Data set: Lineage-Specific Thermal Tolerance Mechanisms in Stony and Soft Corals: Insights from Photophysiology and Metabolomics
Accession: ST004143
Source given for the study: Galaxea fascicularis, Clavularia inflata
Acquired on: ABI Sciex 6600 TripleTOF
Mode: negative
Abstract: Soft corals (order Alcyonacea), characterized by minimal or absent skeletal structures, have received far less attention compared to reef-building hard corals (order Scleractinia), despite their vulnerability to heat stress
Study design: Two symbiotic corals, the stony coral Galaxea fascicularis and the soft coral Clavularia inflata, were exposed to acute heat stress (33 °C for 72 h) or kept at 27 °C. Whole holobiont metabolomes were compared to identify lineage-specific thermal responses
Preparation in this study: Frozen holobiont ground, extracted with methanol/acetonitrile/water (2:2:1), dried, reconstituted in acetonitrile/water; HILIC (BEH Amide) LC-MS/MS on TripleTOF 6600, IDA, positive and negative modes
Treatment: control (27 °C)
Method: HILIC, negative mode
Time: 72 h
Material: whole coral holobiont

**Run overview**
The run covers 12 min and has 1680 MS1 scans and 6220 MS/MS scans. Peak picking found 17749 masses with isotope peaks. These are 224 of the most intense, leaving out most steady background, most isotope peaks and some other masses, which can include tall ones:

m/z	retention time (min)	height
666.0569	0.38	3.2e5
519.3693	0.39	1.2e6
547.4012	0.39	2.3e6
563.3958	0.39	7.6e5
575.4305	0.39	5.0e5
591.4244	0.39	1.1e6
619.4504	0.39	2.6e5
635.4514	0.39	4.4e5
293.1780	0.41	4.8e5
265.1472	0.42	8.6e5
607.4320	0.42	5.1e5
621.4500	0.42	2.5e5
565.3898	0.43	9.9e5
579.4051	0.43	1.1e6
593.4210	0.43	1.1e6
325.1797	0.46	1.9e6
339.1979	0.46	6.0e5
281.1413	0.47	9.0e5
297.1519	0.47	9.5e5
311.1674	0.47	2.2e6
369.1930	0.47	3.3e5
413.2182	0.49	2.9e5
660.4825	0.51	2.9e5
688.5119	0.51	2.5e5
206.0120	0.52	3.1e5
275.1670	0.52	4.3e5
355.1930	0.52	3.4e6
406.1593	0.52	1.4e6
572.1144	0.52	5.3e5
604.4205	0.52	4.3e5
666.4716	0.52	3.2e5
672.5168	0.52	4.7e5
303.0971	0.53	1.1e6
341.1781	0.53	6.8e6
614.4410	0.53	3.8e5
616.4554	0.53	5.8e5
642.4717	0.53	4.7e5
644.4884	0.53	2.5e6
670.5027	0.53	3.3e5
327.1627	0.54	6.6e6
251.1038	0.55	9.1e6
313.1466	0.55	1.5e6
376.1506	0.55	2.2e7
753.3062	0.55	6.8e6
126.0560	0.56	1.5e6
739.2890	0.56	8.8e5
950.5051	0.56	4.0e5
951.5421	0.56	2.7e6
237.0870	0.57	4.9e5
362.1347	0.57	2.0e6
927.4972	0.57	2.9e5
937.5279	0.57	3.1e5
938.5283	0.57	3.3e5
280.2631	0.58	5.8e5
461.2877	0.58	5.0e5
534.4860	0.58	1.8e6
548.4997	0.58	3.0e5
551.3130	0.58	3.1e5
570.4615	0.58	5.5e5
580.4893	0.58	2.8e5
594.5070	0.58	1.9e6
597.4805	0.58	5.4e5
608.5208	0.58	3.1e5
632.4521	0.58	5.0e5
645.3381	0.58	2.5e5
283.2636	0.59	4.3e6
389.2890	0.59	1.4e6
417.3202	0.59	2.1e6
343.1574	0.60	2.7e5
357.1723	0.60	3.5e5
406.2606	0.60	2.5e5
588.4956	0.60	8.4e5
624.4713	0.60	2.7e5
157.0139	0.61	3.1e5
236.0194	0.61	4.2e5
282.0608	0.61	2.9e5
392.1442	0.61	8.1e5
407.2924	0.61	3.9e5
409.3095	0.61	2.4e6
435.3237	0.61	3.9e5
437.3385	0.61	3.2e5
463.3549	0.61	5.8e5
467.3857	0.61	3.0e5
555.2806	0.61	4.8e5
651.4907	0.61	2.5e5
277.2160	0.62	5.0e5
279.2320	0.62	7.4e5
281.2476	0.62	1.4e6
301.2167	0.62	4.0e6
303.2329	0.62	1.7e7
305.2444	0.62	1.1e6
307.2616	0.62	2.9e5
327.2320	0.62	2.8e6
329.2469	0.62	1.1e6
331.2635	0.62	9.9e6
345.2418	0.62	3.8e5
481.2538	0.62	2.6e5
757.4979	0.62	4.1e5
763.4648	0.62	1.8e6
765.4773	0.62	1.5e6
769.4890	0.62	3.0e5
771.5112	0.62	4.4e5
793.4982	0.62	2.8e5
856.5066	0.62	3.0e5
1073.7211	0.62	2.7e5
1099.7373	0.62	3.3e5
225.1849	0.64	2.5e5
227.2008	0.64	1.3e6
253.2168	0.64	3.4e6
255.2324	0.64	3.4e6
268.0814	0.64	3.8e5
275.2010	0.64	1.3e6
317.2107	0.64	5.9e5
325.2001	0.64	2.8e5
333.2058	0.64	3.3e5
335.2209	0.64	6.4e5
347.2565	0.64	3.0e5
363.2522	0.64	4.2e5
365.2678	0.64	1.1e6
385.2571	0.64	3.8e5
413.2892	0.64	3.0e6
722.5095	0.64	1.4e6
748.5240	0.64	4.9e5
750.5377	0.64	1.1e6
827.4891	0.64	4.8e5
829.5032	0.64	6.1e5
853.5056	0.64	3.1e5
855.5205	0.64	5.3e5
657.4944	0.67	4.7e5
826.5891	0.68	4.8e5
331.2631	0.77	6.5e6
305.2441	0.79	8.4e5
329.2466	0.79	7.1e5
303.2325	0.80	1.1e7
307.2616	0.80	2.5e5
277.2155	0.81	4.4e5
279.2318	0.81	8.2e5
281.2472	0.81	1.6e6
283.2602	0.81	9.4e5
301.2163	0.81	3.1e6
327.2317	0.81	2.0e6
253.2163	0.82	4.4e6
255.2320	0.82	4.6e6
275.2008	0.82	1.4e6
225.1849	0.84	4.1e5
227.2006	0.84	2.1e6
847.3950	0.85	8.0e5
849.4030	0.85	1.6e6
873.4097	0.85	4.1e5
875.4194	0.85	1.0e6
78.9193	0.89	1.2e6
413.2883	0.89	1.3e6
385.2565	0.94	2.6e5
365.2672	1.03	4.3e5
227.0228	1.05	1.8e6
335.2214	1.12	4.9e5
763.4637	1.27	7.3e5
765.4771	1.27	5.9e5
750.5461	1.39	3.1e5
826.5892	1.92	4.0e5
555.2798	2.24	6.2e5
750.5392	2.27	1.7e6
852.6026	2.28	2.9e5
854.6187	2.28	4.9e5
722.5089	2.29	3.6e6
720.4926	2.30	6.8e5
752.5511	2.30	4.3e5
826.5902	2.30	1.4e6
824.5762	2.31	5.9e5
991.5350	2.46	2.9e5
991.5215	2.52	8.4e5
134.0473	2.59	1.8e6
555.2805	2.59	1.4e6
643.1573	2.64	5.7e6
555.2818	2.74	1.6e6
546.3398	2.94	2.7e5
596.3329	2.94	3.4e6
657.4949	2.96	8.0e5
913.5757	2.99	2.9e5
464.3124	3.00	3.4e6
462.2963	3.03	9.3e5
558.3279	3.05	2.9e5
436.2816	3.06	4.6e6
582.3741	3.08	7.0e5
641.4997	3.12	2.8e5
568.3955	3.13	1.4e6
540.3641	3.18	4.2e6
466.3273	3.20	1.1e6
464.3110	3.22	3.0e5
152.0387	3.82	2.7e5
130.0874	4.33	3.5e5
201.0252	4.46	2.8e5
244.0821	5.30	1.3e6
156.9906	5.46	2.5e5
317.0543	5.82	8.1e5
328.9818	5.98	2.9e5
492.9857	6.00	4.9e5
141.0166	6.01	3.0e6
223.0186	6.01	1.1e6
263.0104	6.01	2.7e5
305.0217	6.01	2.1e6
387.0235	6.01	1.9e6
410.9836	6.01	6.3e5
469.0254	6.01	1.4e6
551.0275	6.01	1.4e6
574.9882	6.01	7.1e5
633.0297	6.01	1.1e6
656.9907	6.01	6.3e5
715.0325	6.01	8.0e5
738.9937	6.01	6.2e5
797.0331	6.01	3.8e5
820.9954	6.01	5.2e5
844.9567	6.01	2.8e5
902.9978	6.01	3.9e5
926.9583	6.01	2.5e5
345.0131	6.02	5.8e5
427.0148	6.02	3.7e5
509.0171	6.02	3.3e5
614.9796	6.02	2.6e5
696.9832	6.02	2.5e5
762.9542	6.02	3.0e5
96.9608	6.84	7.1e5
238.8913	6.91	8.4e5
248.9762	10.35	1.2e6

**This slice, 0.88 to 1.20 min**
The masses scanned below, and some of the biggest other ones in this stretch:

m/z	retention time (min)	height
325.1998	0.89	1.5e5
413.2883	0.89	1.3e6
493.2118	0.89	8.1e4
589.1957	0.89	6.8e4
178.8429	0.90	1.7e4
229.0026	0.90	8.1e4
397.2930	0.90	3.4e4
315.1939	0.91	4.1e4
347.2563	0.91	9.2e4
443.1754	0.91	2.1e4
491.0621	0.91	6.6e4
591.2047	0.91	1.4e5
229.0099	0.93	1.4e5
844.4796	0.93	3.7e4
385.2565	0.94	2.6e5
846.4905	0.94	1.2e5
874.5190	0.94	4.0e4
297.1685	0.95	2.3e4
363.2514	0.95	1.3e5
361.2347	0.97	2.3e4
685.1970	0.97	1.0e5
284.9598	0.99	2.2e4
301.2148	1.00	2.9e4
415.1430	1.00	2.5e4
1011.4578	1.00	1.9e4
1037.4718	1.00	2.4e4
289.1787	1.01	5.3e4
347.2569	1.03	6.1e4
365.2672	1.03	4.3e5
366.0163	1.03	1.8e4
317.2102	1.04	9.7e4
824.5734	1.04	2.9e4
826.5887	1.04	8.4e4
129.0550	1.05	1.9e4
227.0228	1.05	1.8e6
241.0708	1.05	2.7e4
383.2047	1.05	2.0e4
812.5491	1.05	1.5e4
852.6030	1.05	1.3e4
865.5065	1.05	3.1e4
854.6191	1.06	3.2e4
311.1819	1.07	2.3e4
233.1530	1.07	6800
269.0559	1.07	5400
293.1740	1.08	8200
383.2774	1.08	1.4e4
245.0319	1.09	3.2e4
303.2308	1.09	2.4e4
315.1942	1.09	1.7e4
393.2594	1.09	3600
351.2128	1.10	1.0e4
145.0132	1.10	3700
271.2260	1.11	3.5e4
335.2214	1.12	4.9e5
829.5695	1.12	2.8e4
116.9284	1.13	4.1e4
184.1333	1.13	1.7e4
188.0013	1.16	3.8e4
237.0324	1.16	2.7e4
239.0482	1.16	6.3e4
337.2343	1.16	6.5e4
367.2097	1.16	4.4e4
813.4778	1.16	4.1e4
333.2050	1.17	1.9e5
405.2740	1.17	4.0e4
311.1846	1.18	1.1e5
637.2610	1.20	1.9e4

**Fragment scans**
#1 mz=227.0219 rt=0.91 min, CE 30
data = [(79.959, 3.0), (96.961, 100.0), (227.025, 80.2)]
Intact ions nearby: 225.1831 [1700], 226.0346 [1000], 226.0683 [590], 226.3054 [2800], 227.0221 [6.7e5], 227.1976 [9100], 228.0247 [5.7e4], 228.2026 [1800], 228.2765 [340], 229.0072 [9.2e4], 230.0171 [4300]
Likely formula C6H12O7S ([M-H]-, ion C6H11O7S-).
Peak assignments: 227.025 = precursor | 96.961 = HO4S- (C6H10O3 lost)

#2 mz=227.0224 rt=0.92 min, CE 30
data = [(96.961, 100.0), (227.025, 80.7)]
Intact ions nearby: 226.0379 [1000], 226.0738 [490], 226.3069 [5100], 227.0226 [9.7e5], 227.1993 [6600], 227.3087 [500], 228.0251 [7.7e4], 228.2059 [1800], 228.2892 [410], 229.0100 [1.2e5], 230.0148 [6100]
Likely formula C6H12O7S ([M-H]-, ion C6H11O7S-).
Peak assignments: 227.025 = precursor | 96.961 = HO4S- (C6H10O3 lost)

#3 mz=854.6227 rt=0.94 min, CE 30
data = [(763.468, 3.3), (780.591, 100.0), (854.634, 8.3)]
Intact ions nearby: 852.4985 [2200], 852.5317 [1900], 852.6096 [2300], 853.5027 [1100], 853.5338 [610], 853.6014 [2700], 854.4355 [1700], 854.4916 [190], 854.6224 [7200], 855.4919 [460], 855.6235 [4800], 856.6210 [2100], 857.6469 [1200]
Likely formula C46H86NO7P ([M+CH3COO]-, ion C48H89NO9P-). Likely class: Glycerophospholipids.

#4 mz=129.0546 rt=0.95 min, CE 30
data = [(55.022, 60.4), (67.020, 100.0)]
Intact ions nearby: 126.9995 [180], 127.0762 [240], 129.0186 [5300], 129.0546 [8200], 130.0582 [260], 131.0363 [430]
The ion is C6H9O3-. This scan alone may not settle the call.
Peak assignments: 67.020 = C4H3O- (C2H6O2 lost)

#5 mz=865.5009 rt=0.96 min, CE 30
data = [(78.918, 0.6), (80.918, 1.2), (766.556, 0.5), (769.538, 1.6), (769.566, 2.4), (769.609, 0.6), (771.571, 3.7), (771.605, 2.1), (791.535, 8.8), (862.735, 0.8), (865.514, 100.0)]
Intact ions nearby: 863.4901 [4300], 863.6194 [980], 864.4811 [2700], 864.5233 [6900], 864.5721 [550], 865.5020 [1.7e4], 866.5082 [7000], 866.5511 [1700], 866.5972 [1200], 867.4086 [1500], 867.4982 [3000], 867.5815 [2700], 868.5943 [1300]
Tentative composition C42H79N2O12P2-. This ion alone may not settle the call.

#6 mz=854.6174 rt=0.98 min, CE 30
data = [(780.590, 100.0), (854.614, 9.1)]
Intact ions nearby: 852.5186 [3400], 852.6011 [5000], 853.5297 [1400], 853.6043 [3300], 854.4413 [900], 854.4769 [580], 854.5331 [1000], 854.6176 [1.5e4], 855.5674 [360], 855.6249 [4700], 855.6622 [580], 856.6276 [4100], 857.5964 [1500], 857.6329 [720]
Likely formula C46H86NO7P ([M+CH3COO]-, ion C48H89NO9P-). Likely class: Glycerophospholipids. This scan alone may not settle the call.

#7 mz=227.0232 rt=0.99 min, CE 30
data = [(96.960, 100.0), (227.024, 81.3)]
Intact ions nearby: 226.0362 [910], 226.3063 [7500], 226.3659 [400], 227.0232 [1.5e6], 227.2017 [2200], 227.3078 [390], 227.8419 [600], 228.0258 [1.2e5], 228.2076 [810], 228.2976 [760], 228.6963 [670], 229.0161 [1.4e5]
Likely formula C6H12O7S ([M-H]-, ion C6H11O7S-).
Peak assignments: 227.024 = precursor | 96.960 = HO4S- (C6H10O3 lost)

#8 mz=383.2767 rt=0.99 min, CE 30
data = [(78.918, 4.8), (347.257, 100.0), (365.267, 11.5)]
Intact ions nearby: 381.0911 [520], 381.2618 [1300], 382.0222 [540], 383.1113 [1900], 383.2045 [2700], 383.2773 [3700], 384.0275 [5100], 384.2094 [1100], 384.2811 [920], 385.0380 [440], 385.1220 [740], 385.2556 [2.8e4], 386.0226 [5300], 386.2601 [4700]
Likely formula C22H40O5 ([M-H]-, ion C22H39O5-). Likely class: Fatty Acyls. The spectrum may be mixed.
Peak assignments: 365.267 = C22H37O4- (H2O lost) | 347.257 = C22H35O3- (2 H2O lost)
Possible structures for C22H40O5 [M-H]- (probability): CCCCC(C)CC(O)CCC1C(O)CC(=O)C1CCCCCCC(=O)O (in silico): 0.07 | CCCCC(C)(O)CC=CC1C(O)CC(=O)C1CCCCCCC(O)CO: 0.03 | CCCCC(C)(C)C(O)CCC1C(O)CC(=O)C1CCCCCCC(=O)O (in silico): 0.03 | not listed: 0.87

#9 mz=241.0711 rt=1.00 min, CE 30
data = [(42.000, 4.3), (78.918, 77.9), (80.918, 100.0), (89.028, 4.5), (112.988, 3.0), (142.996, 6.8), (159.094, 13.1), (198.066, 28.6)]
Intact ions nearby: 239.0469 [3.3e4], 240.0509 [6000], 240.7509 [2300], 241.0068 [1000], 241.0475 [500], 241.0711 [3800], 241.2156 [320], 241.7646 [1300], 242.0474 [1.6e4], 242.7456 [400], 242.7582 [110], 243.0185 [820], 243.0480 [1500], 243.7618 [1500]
The ion is C12H9N4O2-. This scan alone may not settle the call. Some main peaks are unassigned, so the spectrum may be mixed. The spectrum may be mixed.

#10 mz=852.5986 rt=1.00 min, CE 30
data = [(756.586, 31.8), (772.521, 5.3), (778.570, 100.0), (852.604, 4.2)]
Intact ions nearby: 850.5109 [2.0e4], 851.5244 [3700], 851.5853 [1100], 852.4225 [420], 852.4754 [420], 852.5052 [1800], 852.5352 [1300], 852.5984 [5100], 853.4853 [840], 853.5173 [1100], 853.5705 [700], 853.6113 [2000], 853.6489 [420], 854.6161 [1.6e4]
A weak lead: PC O-38:5, C46H84NO7P, [M+CH3COO]-. This scan alone may not settle the call.
Peak assignments: 852.604 = precursor | 778.570 = C45H81NO7P- (C3H6O2 lost) | 772.521 = C45H75NO7P- | 756.586 = C43H83NO7P- (C5H4O2 lost)

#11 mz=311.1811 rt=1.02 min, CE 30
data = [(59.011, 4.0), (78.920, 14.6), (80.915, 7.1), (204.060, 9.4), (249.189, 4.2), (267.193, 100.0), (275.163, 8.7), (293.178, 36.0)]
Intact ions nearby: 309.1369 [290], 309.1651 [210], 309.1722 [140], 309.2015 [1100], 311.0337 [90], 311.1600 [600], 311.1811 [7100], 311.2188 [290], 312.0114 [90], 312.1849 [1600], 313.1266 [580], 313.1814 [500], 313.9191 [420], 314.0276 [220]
Likely formula C17H28O5 ([M-H]-, ion C17H27O5-).
Peak assignments: 293.178 = C17H25O4- (H2O lost) | 275.163 = C17H23O3- (2 H2O lost) | 267.193 = C16H27O3- (CO2 lost)
Possible structures for C17H28O5 [M-H]- (probability): 11-(2-hydroxy-3,4-dimethyl-5-oxofuran-2-yl)undecanoic acid, CC1=C(C)C(O)(CCCCCCCCCCC(=O)O)OC1=O: 0.35 | not listed: 0.65

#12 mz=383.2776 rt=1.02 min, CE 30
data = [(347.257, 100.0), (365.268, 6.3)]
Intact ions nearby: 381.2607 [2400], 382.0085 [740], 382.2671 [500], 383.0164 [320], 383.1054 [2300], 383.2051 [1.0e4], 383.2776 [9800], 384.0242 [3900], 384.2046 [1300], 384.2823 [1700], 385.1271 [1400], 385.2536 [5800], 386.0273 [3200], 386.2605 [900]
Likely formula C22H40O5 ([M-H]-, ion C22H39O5-). Likely class: Fatty Acyls. The spectrum may be mixed.
Peak assignments: 365.268 = C22H37O4- (H2O lost) | 347.257 = C22H35O3- (2 H2O lost)
Possible structures for C22H40O5 [M-H]- (probability): CCCCC(C)CC(O)CCC1C(O)CC(=O)C1CCCCCCC(=O)O (in silico): 0.07 | CCCCC(C)(O)CC=CC1C(O)CC(=O)C1CCCCCCC(O)CO: 0.03 | CCCCC(C)(C)C(O)CCC1C(O)CC(=O)C1CCCCCCC(=O)O (in silico): 0.03 | not listed: 0.87

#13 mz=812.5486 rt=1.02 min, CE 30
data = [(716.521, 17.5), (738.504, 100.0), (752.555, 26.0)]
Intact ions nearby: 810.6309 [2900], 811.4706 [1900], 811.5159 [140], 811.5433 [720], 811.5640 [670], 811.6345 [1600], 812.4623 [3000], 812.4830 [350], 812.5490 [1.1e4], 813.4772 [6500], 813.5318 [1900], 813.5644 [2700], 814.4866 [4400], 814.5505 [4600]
Tentative composition C44H79NO10P-. Likely class: Glycerophospholipids.
Peak assignments: 738.504 = C41H73NO8P- (C3H6O2 lost) | 716.521 = C39H75NO8P- (C5H4O2 lost)

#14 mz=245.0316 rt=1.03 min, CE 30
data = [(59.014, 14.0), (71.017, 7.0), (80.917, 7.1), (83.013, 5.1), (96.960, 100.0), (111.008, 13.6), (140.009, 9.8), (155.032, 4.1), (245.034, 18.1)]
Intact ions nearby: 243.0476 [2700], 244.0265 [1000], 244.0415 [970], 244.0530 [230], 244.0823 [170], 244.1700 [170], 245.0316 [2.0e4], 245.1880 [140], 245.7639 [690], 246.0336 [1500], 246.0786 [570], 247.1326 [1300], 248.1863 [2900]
Tentative composition C6H13O8S-.
Peak assignments: 245.034 = precursor | 111.008 = C5H3O3- | 96.960 = HO4S- (C6H12O4 lost) | 83.013 = C4H3O2- | 59.014 = C2H3O2- (C4H10O6S lost)

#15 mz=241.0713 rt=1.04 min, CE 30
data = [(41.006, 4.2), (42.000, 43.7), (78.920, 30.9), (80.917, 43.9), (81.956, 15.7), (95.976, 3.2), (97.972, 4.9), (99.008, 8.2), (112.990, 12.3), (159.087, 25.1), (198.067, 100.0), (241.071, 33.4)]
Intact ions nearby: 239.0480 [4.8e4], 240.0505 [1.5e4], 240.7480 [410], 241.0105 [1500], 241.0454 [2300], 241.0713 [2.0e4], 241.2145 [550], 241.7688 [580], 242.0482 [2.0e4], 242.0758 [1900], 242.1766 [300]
[M-H]- of C12H10N4O2; best candidate, uncertain: lumichrome, Cc1cc2nc3[nH]c(=O)[nH]c(=O)c3nc2cc1C. This scan alone may not settle the call.
Peak assignments: 241.071 = precursor | 198.067 = C11H8N3O- (HNCO lost) | 42.000 = CNO- (C11H9N3O lost)
Possible structures for C12H10N4O2 [M-H]- (probability): lumichrome, Cc1cc2nc3[nH]c(=O)[nH]c(=O)c3nc2cc1C: 0.67 | 6,9-dimethyl-1H-benzo[g]pteridine-2,4-dione, Cc1ccc(C)c2nc3c(=O)[nH]c(=O)[nH]c3nc12: 0.03 | not listed: 0.30

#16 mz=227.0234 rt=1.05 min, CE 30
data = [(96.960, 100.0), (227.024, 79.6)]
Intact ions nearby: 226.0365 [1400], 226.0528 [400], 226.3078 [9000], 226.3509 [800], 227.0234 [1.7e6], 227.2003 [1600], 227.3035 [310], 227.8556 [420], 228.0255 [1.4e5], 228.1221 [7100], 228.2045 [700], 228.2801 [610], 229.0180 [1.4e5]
Likely formula C6H12O7S ([M-H]-, ion C6H11O7S-).
Peak assignments: 227.024 = precursor | 96.960 = HO4S- (C6H10O3 lost)

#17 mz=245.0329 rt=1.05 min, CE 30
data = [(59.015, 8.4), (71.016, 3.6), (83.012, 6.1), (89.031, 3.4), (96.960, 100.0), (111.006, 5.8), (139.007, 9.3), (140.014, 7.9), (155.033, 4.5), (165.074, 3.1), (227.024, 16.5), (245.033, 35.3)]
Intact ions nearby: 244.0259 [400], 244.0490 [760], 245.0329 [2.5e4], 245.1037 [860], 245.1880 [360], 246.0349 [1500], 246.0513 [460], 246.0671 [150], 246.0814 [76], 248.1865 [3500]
Tentative composition C6H13O8S-.
Peak assignments: 245.033 = precursor | 227.024 = C6H11O7S- (H2O lost) | 139.007 = C3H7O4S- (C3H6O4 lost) | 96.960 = HO4S- (C6H12O4 lost) | 83.012 = C4H3O2- | 59.015 = C2H3O2- (C4H10O6S lost)

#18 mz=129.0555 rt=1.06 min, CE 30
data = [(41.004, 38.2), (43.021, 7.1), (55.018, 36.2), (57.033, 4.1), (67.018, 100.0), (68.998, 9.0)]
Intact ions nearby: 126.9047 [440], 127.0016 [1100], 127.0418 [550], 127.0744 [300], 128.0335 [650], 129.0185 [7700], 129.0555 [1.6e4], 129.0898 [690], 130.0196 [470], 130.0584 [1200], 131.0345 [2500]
The ion is C6H9O3-.
Peak assignments: 68.998 = C3HO2- (C3H8O lost) | 67.018 = C4H3O- (C2H6O2 lost) | 57.033 = C3H5O- (C3H4O2 lost) | 55.018 = C3H3O- (C3H6O2 lost) | 41.004 = C2HO- (C4H8O2 lost)

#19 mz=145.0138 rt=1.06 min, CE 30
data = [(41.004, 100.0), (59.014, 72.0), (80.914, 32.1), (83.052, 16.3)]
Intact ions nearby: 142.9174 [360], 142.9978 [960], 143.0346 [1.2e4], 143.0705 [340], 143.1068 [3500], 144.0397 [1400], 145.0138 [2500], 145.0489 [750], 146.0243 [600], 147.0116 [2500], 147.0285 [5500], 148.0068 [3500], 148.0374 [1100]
The ion is C5H5O5-.
Peak assignments: 59.014 = C2H3O2- (C3H2O3 lost) | 41.004 = C2HO- (C3H4O4 lost)

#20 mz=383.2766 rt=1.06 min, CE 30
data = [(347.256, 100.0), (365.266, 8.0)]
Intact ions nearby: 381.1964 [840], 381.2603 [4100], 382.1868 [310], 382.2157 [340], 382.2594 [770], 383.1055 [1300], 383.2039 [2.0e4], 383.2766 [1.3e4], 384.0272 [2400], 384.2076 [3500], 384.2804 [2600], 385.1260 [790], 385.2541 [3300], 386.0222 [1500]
Likely formula C22H40O5 ([M-H]-, ion C22H39O5-). Likely class: Fatty Acyls. The spectrum may be mixed.
Peak assignments: 365.266 = C22H37O4- (H2O lost) | 347.256 = C22H35O3- (2 H2O lost)
Possible structures for C22H40O5 [M-H]- (probability): 17,20-dimethyl Prostaglandin F1-alpha, CCCCC(C)CC(O)C=CC1C(O)CC(O)C1CCCCCCC(=O)O: 0.29 | CCCCCC(O)CCC1C(O)CC(=O)C1CCCCCCCCC(=O)O (in silico): 0.04 | not listed: 0.67

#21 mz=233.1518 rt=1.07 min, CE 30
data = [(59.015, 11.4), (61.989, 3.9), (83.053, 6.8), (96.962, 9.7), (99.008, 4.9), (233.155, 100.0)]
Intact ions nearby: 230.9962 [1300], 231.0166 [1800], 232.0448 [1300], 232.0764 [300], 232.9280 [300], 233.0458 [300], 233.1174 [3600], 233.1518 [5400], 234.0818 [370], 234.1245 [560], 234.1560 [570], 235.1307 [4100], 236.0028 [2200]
Tentative composition C15H21O2-.

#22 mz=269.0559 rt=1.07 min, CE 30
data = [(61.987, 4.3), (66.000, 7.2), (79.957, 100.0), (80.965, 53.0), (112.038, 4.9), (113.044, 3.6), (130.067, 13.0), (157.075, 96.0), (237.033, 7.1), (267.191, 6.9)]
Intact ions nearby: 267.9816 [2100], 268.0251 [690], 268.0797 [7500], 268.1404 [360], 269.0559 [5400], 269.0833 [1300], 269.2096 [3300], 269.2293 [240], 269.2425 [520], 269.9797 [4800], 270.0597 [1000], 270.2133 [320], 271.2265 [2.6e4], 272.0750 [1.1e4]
Candidate ion formulas, none certain: C11H13N2O4S- 0.20. The spectrum may be mixed.

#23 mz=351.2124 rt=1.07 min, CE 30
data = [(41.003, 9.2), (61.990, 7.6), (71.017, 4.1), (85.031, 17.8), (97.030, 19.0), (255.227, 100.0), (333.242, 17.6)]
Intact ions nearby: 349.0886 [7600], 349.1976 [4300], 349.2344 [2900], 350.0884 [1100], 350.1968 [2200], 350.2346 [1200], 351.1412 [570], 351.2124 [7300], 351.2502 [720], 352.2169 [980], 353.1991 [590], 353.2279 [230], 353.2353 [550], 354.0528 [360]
By mass alone: 85.031 C4H5O2-, 41.003 C2HO-.

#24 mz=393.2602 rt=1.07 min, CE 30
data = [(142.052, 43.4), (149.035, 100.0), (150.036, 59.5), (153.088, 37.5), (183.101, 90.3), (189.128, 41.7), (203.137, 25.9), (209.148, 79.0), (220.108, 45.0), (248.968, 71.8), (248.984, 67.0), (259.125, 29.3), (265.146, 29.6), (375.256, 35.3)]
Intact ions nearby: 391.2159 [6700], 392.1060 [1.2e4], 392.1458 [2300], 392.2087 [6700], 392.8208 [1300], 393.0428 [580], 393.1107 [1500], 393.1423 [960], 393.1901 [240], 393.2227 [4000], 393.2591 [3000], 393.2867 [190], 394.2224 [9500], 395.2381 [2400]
Tentative composition C23H37O5-. This ion alone may not settle the call. The spectrum may be mixed.

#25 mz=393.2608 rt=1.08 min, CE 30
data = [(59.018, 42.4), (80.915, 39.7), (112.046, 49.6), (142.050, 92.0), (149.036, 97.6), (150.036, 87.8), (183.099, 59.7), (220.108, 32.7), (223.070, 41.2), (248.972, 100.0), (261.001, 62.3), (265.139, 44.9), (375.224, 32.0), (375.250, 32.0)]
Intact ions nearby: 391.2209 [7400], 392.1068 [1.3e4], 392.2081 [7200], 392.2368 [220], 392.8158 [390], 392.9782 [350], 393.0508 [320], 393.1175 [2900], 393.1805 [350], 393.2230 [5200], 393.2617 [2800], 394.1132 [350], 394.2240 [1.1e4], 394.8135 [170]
Tentative composition C23H37O5-. Some main peaks are unassigned, so the spectrum may be mixed. The spectrum may be mixed.

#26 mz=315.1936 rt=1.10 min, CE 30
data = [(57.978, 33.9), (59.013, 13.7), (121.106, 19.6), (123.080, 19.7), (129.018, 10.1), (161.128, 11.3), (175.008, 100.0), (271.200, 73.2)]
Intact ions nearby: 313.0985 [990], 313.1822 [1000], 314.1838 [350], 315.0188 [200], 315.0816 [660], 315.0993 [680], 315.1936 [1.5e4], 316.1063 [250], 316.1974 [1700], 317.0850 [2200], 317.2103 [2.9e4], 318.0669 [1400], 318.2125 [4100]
Tentative composition C20H27O3-. This scan alone may not settle the call. Some main peaks are unassigned, so the spectrum may be mixed.

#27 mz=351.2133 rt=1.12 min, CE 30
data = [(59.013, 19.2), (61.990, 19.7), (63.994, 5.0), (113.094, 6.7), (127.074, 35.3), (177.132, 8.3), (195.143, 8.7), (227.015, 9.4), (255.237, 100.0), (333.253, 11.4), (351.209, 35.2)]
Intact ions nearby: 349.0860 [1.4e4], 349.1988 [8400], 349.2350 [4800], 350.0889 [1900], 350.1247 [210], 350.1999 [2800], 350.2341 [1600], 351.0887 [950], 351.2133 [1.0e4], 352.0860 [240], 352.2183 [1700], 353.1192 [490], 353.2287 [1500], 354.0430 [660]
The ion is C20H31O5-. This scan alone may not settle the call. Some main peaks are unassigned, so the spectrum may be mixed.

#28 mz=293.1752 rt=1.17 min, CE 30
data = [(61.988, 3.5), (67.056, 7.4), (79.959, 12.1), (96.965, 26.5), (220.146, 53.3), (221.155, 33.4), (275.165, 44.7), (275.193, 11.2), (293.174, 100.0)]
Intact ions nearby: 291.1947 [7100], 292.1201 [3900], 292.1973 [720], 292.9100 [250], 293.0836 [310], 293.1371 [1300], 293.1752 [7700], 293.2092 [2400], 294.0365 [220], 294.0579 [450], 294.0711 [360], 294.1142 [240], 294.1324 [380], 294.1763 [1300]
The ion is C17H25O4-.
Peak assignments: 293.174 = precursor | 275.165 = C17H23O3- (H2O lost) | 221.155 = C14H21O2- (C3H4O2 lost) | 67.056 = C5H7-

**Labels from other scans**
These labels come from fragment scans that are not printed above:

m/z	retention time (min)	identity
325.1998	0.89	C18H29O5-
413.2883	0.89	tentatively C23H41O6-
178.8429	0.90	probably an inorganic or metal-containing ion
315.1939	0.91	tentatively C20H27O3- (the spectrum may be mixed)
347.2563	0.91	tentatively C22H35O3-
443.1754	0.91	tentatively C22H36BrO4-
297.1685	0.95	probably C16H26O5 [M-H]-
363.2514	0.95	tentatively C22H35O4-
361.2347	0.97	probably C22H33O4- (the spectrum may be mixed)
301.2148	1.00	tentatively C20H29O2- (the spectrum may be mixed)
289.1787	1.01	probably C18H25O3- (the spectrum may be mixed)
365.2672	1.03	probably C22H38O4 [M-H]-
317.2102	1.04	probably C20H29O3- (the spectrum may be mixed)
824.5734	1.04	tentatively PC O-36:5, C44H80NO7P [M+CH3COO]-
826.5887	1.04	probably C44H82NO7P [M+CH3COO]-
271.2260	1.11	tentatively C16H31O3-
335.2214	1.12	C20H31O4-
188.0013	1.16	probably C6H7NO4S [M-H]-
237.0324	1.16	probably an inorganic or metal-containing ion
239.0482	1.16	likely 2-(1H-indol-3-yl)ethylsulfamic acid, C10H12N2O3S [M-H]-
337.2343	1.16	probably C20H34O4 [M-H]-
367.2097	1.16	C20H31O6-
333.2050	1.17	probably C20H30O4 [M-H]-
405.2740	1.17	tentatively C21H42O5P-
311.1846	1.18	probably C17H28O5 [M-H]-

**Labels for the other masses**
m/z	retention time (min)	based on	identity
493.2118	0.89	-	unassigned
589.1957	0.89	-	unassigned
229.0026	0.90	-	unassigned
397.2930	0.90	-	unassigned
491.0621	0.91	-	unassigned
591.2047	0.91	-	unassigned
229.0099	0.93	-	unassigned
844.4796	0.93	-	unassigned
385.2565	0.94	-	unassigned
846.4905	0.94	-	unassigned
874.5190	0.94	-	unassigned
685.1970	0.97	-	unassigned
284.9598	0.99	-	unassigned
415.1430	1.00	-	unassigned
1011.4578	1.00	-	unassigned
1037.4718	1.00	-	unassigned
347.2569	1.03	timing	probably [M-H-H2O]- of the molecule that gives 365.2672 (C22H38O4)
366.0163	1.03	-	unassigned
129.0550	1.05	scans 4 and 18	probably C6H9O3-
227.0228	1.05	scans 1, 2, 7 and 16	probably C6H12O7S [M-H]-
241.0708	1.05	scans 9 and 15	tentatively lumichrome, C12H10N4O2 [M-H]-
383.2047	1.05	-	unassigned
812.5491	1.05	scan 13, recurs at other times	tentatively C44H79NO10P- (perhaps background, or a peak's tail)
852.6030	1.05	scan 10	tentatively PC O-38:5, C46H84NO7P [M+CH3COO]-
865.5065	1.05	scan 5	tentatively C42H79N2O12P2-
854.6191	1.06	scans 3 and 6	probably C46H86NO7P [M+CH3COO]-
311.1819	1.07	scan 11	probably C17H28O5 [M-H]-
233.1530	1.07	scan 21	tentatively C15H21O2-
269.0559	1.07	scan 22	unassigned
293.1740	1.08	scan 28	C17H25O4-
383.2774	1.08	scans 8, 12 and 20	probably C22H40O5 [M-H]- (the spectrum may be mixed)
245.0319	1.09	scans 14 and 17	tentatively C6H13O8S-
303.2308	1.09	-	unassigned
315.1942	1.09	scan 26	tentatively C20H27O3- (the spectrum may be mixed)
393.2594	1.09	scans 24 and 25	tentatively C23H37O5- (the spectrum may be mixed)
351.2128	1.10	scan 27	probably C20H31O5- (the spectrum may be mixed)
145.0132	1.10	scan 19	C5H5O5-
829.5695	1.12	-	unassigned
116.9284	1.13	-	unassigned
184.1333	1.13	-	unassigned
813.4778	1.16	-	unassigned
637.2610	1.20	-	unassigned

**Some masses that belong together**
- At 1.03 min, 2 masses probably come from one molecule, C22H38O4: 365.2672 [M-H]- and 347.2569 [M-H-H2O]-.